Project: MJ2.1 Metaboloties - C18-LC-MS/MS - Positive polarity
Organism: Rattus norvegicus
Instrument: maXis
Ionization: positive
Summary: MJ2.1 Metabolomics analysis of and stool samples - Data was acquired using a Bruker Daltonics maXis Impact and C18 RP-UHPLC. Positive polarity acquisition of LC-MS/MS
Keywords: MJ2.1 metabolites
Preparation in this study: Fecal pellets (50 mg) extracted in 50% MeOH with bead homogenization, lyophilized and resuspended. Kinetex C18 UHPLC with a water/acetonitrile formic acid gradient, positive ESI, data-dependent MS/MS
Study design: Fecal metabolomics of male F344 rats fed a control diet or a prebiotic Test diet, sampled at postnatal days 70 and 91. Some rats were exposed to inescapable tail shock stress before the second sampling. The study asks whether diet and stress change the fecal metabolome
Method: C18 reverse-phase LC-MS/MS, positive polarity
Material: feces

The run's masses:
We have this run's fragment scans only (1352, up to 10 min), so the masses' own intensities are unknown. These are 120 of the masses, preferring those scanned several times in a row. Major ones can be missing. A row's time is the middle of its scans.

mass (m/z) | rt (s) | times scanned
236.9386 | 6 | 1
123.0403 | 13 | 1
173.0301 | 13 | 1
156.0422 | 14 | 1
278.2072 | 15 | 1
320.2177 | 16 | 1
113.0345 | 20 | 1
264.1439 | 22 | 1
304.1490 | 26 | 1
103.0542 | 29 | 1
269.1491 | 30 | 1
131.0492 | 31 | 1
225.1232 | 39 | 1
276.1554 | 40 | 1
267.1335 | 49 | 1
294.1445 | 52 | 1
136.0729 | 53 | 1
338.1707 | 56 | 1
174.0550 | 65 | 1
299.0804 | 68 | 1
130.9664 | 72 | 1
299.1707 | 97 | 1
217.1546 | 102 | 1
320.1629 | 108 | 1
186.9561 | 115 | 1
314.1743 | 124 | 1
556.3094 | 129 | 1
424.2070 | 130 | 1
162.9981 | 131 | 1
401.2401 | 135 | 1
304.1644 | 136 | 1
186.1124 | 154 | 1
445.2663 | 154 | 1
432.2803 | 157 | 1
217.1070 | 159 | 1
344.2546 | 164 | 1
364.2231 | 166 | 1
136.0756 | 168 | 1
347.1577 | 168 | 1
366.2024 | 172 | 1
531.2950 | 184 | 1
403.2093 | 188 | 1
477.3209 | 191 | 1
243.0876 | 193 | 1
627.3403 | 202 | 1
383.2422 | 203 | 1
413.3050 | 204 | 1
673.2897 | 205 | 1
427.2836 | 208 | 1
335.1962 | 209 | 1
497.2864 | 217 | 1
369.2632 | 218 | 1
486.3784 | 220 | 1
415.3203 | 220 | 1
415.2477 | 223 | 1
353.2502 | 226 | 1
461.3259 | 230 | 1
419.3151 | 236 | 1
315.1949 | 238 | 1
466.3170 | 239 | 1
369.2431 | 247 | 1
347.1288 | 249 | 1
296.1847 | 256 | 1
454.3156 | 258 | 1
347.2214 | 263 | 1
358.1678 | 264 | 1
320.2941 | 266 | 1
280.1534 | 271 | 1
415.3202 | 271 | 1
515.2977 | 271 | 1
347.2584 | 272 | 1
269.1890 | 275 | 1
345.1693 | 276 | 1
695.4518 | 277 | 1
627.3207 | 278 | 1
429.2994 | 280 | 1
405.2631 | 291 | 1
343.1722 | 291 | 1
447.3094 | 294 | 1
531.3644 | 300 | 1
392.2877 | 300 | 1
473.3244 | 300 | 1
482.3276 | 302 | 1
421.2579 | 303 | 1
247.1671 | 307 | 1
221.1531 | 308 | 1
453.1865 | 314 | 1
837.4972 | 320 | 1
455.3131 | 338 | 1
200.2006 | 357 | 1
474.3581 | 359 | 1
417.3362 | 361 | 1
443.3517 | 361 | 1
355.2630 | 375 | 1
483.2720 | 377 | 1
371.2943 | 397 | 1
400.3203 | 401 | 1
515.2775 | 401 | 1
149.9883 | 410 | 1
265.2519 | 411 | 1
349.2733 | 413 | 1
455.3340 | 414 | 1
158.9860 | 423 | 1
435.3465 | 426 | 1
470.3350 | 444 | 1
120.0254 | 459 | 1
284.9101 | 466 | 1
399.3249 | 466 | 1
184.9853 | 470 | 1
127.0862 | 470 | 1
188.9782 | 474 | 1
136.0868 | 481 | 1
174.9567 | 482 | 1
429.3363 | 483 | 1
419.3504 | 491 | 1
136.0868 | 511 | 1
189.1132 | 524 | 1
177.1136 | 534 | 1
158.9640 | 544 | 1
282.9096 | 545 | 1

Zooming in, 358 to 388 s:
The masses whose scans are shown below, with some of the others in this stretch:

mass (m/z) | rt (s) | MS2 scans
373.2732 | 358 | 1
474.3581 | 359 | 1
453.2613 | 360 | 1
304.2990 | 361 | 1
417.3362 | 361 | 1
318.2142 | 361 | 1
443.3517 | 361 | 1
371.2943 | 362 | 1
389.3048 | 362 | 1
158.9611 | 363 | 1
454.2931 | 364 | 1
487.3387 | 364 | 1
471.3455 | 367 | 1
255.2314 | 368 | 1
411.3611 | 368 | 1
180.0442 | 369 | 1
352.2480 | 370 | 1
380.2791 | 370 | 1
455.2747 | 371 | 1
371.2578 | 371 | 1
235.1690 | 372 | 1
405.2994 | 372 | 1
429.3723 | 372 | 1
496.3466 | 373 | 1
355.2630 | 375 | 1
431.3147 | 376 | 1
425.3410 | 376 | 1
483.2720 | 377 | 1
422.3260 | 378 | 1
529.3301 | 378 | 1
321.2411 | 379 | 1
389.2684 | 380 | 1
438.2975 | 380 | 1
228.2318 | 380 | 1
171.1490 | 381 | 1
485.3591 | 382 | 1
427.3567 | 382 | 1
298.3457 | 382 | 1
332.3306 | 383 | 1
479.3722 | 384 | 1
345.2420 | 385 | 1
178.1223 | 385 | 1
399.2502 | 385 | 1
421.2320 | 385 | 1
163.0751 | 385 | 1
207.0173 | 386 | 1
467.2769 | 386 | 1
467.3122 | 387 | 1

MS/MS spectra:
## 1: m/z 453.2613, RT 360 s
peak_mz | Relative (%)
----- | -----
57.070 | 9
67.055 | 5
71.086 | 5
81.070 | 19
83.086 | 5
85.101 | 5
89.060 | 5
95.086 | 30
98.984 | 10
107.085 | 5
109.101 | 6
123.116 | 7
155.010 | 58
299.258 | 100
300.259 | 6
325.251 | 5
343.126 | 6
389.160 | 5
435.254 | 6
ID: Ion formula probably C21H42O8P+. Class: Glycerophospholipids.
Peaks:
- 57.070 = C4H9+
- 67.055 = C5H7+
- 71.086 = C5H11+
- 81.070 = C6H9+
- 83.086 = C6H11+
- 85.101 = C6H13+
- 89.060 = C4H9O2+
- 95.086 = C7H11+
- 98.984 = H4O4P+
- 107.085 = C8H11+
- 109.101 = C8H13+
- 123.116 = C9H15+
- 155.010 = C3H8O5P+
- 299.258 = C18H35O3+
- 325.251 = C16H38O4P+

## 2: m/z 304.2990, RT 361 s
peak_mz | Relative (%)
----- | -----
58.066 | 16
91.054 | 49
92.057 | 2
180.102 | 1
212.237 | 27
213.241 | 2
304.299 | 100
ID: [M]+ of C21H38N: Benzododecinium, CCCCCCCCCCCC[N+](C)(C)Cc1ccccc1, or an isomer much like it. Class: Benzene and substituted derivatives.
Peaks:
- 58.066 = C3H8N+
- 91.054 = C7H7+
- 212.237 = C14H30N+ (loss of C7H8)
- 304.299 = precursor

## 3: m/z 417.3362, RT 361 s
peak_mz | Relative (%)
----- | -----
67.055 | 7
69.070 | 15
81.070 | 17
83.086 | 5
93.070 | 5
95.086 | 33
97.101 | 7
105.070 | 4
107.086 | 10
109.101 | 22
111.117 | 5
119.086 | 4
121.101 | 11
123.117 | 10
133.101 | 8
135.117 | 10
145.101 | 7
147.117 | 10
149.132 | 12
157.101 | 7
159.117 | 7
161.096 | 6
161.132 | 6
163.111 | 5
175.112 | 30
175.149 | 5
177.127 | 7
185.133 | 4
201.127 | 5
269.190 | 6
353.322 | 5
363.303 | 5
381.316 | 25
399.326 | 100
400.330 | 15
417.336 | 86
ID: Ion C27H45O3+, likely [M+H]+ of C27H44O3; structure open. Class: Steroids and steroid derivatives.
Peaks:
- 67.055 = C5H7+
- 69.070 = C5H9+
- 81.070 = C6H9+
- 83.086 = C6H11+
- 93.070 = C7H9+
- 95.086 = C7H11+
- 97.101 = C7H13+
- 105.070 = C8H9+
- 107.086 = C8H11+
- 109.101 = C8H13+
- 111.117 = C8H15+
- 119.086 = C9H11+
- 121.101 = C9H13+
- 123.117 = C9H15+
- 133.101 = C10H13+
- 135.117 = C10H15+
- 145.101 = C11H13+
- 147.117 = C11H15+
- 149.132 = C11H17+
- 157.101 = C12H13+
- 159.117 = C12H15+
- 161.096 = C11H13O+
- 161.132 = C12H17+
- 163.111 = C11H15O+
- 175.112 = C12H15O+
- 175.149 = C13H19+
- 177.127 = C12H17O+
- 185.133 = C14H17+
- 201.127 = C14H17O+
- 353.322 = C26H41+ (loss of CH2O2 + H2O)
- 363.303 = C27H39+ (loss of 3 H2O)
- 381.316 = C27H41O+ (loss of 2 H2O)
- 399.326 = C27H43O2+ (loss of H2O)
- 417.336 = precursor
Possible structures for C27H44O3 [M+H]+ (probability):
- 3beta,26-dihydroxycholest-5-en-7-one, CC(CO)CCCC(C)C1CCC2C3C(=O)C=C4CC(O)CCC4(C)C3CCC12C 0.12
- 7-keto-25-hydroxycholesterol, CC(CCCC(C)(C)O)C1CCC2C3C(=O)C=C4CC(O)CCC4(C)C3CCC12C 0.04
- CC(CCC(C)(C)O)C1CCC2C3C(=O)C=C4CC(C)(O)CCC4(C)C3CCC12C 0.03
- other 0.81

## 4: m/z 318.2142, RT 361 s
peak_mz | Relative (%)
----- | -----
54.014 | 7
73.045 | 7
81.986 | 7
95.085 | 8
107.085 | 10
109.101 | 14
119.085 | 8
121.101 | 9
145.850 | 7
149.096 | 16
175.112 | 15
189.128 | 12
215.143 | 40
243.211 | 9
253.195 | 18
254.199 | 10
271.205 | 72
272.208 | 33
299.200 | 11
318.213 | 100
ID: Ion formula probably C20H29O3+. The selected precursor is its M+1 isotope peak.

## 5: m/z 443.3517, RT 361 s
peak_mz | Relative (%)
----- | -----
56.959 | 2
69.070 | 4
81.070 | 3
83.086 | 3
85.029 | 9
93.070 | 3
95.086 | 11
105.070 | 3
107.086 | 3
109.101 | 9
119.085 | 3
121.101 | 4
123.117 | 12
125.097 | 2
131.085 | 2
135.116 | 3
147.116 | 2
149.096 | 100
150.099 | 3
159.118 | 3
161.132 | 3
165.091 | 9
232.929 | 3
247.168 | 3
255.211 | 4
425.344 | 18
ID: Composition C29H47O3+; not identified further. Class: Prenol lipids.
Peaks:
- 85.029 = C4H5O2+
- 95.086 = C7H11+
- 109.101 = C8H13+
- 123.117 = C9H15+
- 149.096 = C10H13O+
- 165.091 = C10H13O2+
- 425.344 = C29H45O2+ (loss of H2O)

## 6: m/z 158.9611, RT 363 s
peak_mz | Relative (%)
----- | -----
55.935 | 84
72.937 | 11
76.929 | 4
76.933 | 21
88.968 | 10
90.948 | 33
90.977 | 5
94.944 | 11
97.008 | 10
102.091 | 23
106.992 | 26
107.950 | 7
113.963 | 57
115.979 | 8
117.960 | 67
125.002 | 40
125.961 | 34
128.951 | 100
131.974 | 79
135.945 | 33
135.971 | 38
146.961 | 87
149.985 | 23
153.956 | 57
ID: Reads as inorganic or metal-containing ion.

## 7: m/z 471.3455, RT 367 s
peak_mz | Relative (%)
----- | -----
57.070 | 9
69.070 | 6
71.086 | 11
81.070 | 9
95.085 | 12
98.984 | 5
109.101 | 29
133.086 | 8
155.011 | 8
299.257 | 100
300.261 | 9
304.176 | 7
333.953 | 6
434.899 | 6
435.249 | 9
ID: Ion formula probably C30H47O4+. A better scan would help confirm this.
Peaks:
- 57.070 = C4H9+
- 69.070 = C5H9+
- 71.086 = C5H11+
- 81.070 = C6H9+
- 95.085 = C7H11+
- 109.101 = C8H13+
- 299.257 = C18H35O3+

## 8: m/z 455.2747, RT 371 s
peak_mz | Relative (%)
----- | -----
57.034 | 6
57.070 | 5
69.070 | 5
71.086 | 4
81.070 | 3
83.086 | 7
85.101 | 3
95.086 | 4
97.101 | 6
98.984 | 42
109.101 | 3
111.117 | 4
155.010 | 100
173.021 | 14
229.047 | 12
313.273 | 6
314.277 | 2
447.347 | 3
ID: Tentatively the lipid LPG O-15:1 (C21H43O8P, [M+H]+).
Peaks:
- 57.034 = C3H5O+
- 57.070 = C4H9+
- 69.070 = C5H9+
- 71.086 = C5H11+
- 83.086 = C6H11+
- 95.086 = C7H11+
- 97.101 = C7H13+
- 98.984 = H4O4P+
- 155.010 = C3H8O5P+
- 173.021 = C3H10O6P+
- 229.047 = C6H14O7P+
- 313.273 = C19H37O3+

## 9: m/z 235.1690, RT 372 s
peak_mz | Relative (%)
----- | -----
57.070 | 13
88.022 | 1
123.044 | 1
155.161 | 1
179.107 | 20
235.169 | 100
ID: [M+H]+ of C15H22O2, probably 3,5-Ditert-butyl-4-hydroxybenzaldehyde, CC(C)(C)c1cc(C=O)cc(C(C)(C)C)c1O.
Peaks:
- 57.070 = C4H9+ (piece *C(C)(C)C)
- 123.044 = C7H7O2+
- 179.107 = C11H15O2+ (piece *c1cc(C=O)cc(C(C)(C)C)c1O)
- 235.169 = precursor
Possible structures for C15H22O2 [M+H]+ (probability):
- 3,5-Ditert-butyl-4-hydroxybenzaldehyde, CC(C)(C)c1cc(C=O)cc(C(C)(C)C)c1O 0.79
- 3,5-Di-tert-butylsalicylaldehyde, CC(C)(C)c1cc(C=O)c(O)c(C(C)(C)C)c1 0.06
- other 0.15

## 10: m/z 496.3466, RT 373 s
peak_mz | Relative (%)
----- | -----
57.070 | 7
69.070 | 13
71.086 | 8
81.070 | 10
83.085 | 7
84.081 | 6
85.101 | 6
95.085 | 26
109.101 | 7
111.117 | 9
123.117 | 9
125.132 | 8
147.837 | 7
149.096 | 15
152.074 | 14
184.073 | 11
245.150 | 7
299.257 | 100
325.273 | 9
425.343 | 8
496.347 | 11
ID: Low-mass fragments fit 125.132 C9H17+, 123.117 C9H15+, 111.117 C8H15+, 109.101 C8H13+, 95.085 C7H11+, 85.101 C6H13+, 84.081 C5H10N+, 83.085 C6H11+, 81.070 C6H9+, 71.086 C5H11+, 69.070 C5H9+, 57.070 C4H9+. Candidate ion formulas, none certain: C28H50NO4S+ 0.43.

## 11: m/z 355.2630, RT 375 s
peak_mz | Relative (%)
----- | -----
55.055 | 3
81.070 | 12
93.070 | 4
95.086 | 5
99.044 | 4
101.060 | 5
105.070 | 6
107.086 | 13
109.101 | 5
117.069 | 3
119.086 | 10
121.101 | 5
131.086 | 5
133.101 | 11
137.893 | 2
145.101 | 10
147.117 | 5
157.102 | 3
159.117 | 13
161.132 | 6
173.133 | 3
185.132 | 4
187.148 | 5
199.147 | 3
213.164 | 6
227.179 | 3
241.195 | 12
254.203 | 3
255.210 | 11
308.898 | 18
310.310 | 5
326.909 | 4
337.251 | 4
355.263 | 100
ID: Composition C24H35O2+; not identified further. Class: Steroids and steroid derivatives. Possibly formed in the source.
Peaks:
- 55.055 = C4H7+
- 81.070 = C6H9+
- 93.070 = C7H9+
- 95.086 = C7H11+
- 99.044 = C5H7O2+
- 101.060 = C5H9O2+
- 105.070 = C8H9+
- 107.086 = C8H11+
- 109.101 = C8H13+
- 117.069 = C9H9+
- 119.086 = C9H11+
- 121.101 = C9H13+
- 131.086 = C10H11+
- 133.101 = C10H13+
- 145.101 = C11H13+
- 147.117 = C11H15+
- 157.102 = C12H13+
- 159.117 = C12H15+
- 161.132 = C12H17+
- 173.133 = C13H17+
- 185.132 = C14H17+
- 187.148 = C14H19+
- 213.164 = C16H21+
- 227.179 = C17H23+
- 241.195 = C18H25+
- 254.203 = C19H26+•
- 255.210 = C19H27+
- 337.251 = C24H33O+ (loss of H2O)
- 355.263 = precursor

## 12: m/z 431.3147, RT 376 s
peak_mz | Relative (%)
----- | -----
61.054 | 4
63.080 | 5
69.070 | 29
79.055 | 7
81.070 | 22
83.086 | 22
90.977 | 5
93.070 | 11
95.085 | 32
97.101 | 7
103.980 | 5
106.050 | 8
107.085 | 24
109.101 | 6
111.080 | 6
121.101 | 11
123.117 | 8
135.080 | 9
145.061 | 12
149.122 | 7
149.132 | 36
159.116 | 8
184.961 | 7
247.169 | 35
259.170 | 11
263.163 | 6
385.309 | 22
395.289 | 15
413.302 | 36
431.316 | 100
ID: Ion formula probably C27H43O4+.
Peaks:
- 69.070 = C5H9+
- 79.055 = C6H7+
- 81.070 = C6H9+
- 83.086 = C6H11+
- 93.070 = C7H9+
- 95.085 = C7H11+
- 97.101 = C7H13+
- 107.085 = C8H11+
- 109.101 = C8H13+
- 111.080 = C7H11O+
- 121.101 = C9H13+
- 123.117 = C9H15+
- 135.080 = C9H11O+
- 149.132 = C11H17+
- 159.116 = C12H15+
- 247.169 = C16H23O2+
- 259.170 = C17H23O2+
- 263.163 = C16H23O3+
- 385.309 = C26H41O2+ (loss of CH2O2)
- 431.316 = precursor

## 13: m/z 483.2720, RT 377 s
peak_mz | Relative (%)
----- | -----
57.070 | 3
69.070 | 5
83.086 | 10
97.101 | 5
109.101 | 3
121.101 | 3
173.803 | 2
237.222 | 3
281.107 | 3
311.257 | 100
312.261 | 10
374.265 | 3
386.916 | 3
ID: Tentatively the lipid LPG 16:1 (C22H43O9P, [M+H]+).
Peaks:
- 69.070 = C5H9+
- 83.086 = C6H11+
- 97.101 = C7H13+
- 311.257 = C19H35O3+

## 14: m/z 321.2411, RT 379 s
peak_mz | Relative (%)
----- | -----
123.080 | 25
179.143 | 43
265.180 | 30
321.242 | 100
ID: Ion C20H33O3+, likely [M+H]+ of C20H32O3; structure open. A better scan would help confirm this.
Peaks:
- 123.080 = C8H11O+
- 179.143 = C12H19O+
- 265.180 = C16H25O3+ (loss of C4H8)
- 321.242 = precursor

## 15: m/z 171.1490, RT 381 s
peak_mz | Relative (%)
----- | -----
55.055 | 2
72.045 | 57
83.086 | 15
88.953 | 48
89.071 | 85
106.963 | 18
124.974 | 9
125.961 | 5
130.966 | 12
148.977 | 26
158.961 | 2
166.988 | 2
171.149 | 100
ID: Ion C9H19N2O+, likely [M+H]+ of C9H18N2O; structure open.
Peaks:
- 72.045 = C3H6NO+ (loss of C6H13N)
- 83.086 = C6H11+ (loss of C3H8N2O)
- 89.071 = C3H9N2O+ (loss of C6H10)
- 171.149 = precursor
Possible structures for C9H18N2O [M+H]+ (probability):
- 3-Cyclohexyl-1,1-dimethylurea, CN(C)C(=O)NC1CCCCC1 0.31
- 1-Cyclohexyl-3-ethylurea, CCNC(=O)NC1CCCCC1 0.04
- other 0.65

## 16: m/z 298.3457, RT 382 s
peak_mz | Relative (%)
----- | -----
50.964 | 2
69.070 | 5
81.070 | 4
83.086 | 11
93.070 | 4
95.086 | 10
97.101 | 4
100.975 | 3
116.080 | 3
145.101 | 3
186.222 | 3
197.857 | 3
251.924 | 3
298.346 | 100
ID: Ion formula probably C20H44N+.

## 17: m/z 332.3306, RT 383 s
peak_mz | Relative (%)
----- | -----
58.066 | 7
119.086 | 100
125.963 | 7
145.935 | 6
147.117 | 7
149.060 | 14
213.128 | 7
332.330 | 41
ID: [M]+ of C23H42N; probably dodecyl-[(4-ethylphenyl)methyl]-dimethylazanium, CCCCCCCCCCCC[N+](C)(C)Cc1ccc(CC)cc1 or a near isomer. Class: Benzene and substituted derivatives.
Peaks:
- 58.066 = C3H8N+
- 119.086 = C9H11+
- 147.117 = C11H15+
- 332.330 = precursor

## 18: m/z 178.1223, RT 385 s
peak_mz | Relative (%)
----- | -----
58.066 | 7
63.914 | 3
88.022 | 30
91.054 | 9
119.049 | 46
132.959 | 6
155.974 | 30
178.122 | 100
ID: Composition C11H16NO+; not identified further.

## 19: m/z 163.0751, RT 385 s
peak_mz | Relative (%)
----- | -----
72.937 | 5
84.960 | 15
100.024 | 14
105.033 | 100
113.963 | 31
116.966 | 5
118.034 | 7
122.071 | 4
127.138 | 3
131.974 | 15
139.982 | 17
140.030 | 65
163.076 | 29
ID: Composition C10H11O2+; not identified further.

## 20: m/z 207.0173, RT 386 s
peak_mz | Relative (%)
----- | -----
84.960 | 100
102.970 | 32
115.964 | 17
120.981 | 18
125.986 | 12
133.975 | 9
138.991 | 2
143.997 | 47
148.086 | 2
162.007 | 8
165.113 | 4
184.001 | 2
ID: Reads as inorganic or metal-containing ion.

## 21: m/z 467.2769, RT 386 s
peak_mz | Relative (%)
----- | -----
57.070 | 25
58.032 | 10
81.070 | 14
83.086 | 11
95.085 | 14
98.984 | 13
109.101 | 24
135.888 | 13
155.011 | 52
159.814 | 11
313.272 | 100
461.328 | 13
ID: Ion formula probably C22H44O8P+.
Peaks:
- 57.070 = C4H9+
- 81.070 = C6H9+
- 83.086 = C6H11+
- 95.085 = C7H11+
- 98.984 = H4O4P+
- 109.101 = C8H13+
- 155.011 = C3H8O5P+

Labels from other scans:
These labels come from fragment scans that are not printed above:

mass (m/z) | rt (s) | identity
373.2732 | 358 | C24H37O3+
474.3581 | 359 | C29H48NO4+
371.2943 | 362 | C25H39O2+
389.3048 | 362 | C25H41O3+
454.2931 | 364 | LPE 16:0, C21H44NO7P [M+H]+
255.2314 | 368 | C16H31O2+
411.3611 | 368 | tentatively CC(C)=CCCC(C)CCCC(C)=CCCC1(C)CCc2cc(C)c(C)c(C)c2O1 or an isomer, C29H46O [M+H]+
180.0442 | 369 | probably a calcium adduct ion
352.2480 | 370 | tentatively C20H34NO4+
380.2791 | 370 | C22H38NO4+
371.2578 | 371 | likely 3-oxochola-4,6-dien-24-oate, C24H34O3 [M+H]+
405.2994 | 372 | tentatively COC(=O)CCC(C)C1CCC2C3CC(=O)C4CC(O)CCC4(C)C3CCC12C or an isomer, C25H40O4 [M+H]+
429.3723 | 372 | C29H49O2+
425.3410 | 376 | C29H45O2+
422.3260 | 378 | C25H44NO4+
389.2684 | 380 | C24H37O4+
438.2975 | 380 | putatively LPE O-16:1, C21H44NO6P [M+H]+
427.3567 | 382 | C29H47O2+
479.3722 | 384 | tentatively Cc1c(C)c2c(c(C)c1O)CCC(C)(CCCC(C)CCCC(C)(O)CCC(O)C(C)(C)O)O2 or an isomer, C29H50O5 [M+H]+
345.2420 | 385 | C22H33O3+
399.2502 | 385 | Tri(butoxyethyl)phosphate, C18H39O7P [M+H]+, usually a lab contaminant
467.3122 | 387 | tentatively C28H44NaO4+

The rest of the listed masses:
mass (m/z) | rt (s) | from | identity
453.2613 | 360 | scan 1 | tentatively C21H42O8P+
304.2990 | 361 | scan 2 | Benzododecinium or an isomer, C21H38N [M]+, usually a lab contaminant
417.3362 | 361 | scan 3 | probably C27H44O3 [M+H]+
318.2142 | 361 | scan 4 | perhaps an isotope peak of C20H29O3+
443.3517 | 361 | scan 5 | C29H47O3+
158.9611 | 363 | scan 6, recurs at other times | probably an inorganic or metal-containing ion (perhaps background, or a peak's tail)
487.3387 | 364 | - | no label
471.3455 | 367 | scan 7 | tentatively C30H47O4+
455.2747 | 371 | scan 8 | tentatively LPG O-15:1, C21H43O8P [M+H]+
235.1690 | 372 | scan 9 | likely 3,5-Ditert-butyl-4-hydroxybenzaldehyde, C15H22O2 [M+H]+, usually a lab contaminant
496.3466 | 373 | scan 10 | no label
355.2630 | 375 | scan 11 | C24H35O2+
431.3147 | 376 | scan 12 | tentatively C27H43O4+
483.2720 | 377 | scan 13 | tentatively LPG 16:1, C22H43O9P [M+H]+
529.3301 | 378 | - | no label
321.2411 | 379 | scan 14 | probably C20H32O3 [M+H]+
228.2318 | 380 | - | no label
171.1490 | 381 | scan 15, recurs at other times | probably C9H18N2O [M+H]+ (perhaps background, or a peak's tail)
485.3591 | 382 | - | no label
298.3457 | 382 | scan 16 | tentatively C20H44N+
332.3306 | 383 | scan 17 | likely dodecyl-[(4-ethylphenyl)methyl]-dimethylazanium or an isomer, C23H42N [M]+, usually a lab contaminant
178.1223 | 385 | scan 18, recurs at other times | probably C11H16NO+ (perhaps background, or a peak's tail)
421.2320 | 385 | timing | probably [M+Na]+ of the molecule that gives 399.2502 (Tri(butoxyethyl)phosphate), usually a lab contaminant
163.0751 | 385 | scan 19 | probably C10H11O2+
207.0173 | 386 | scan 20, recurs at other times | probably an inorganic or metal-containing ion (perhaps background, or a peak's tail)
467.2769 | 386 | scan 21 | tentatively C22H44O8P+

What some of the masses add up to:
- At 385 s, 2 masses probably come from one molecule, Tri(butoxyethyl)phosphate (C18H39O7P), usually a lab contaminant: 399.2502 [M+H]+ and 421.2320 [M+Na]+.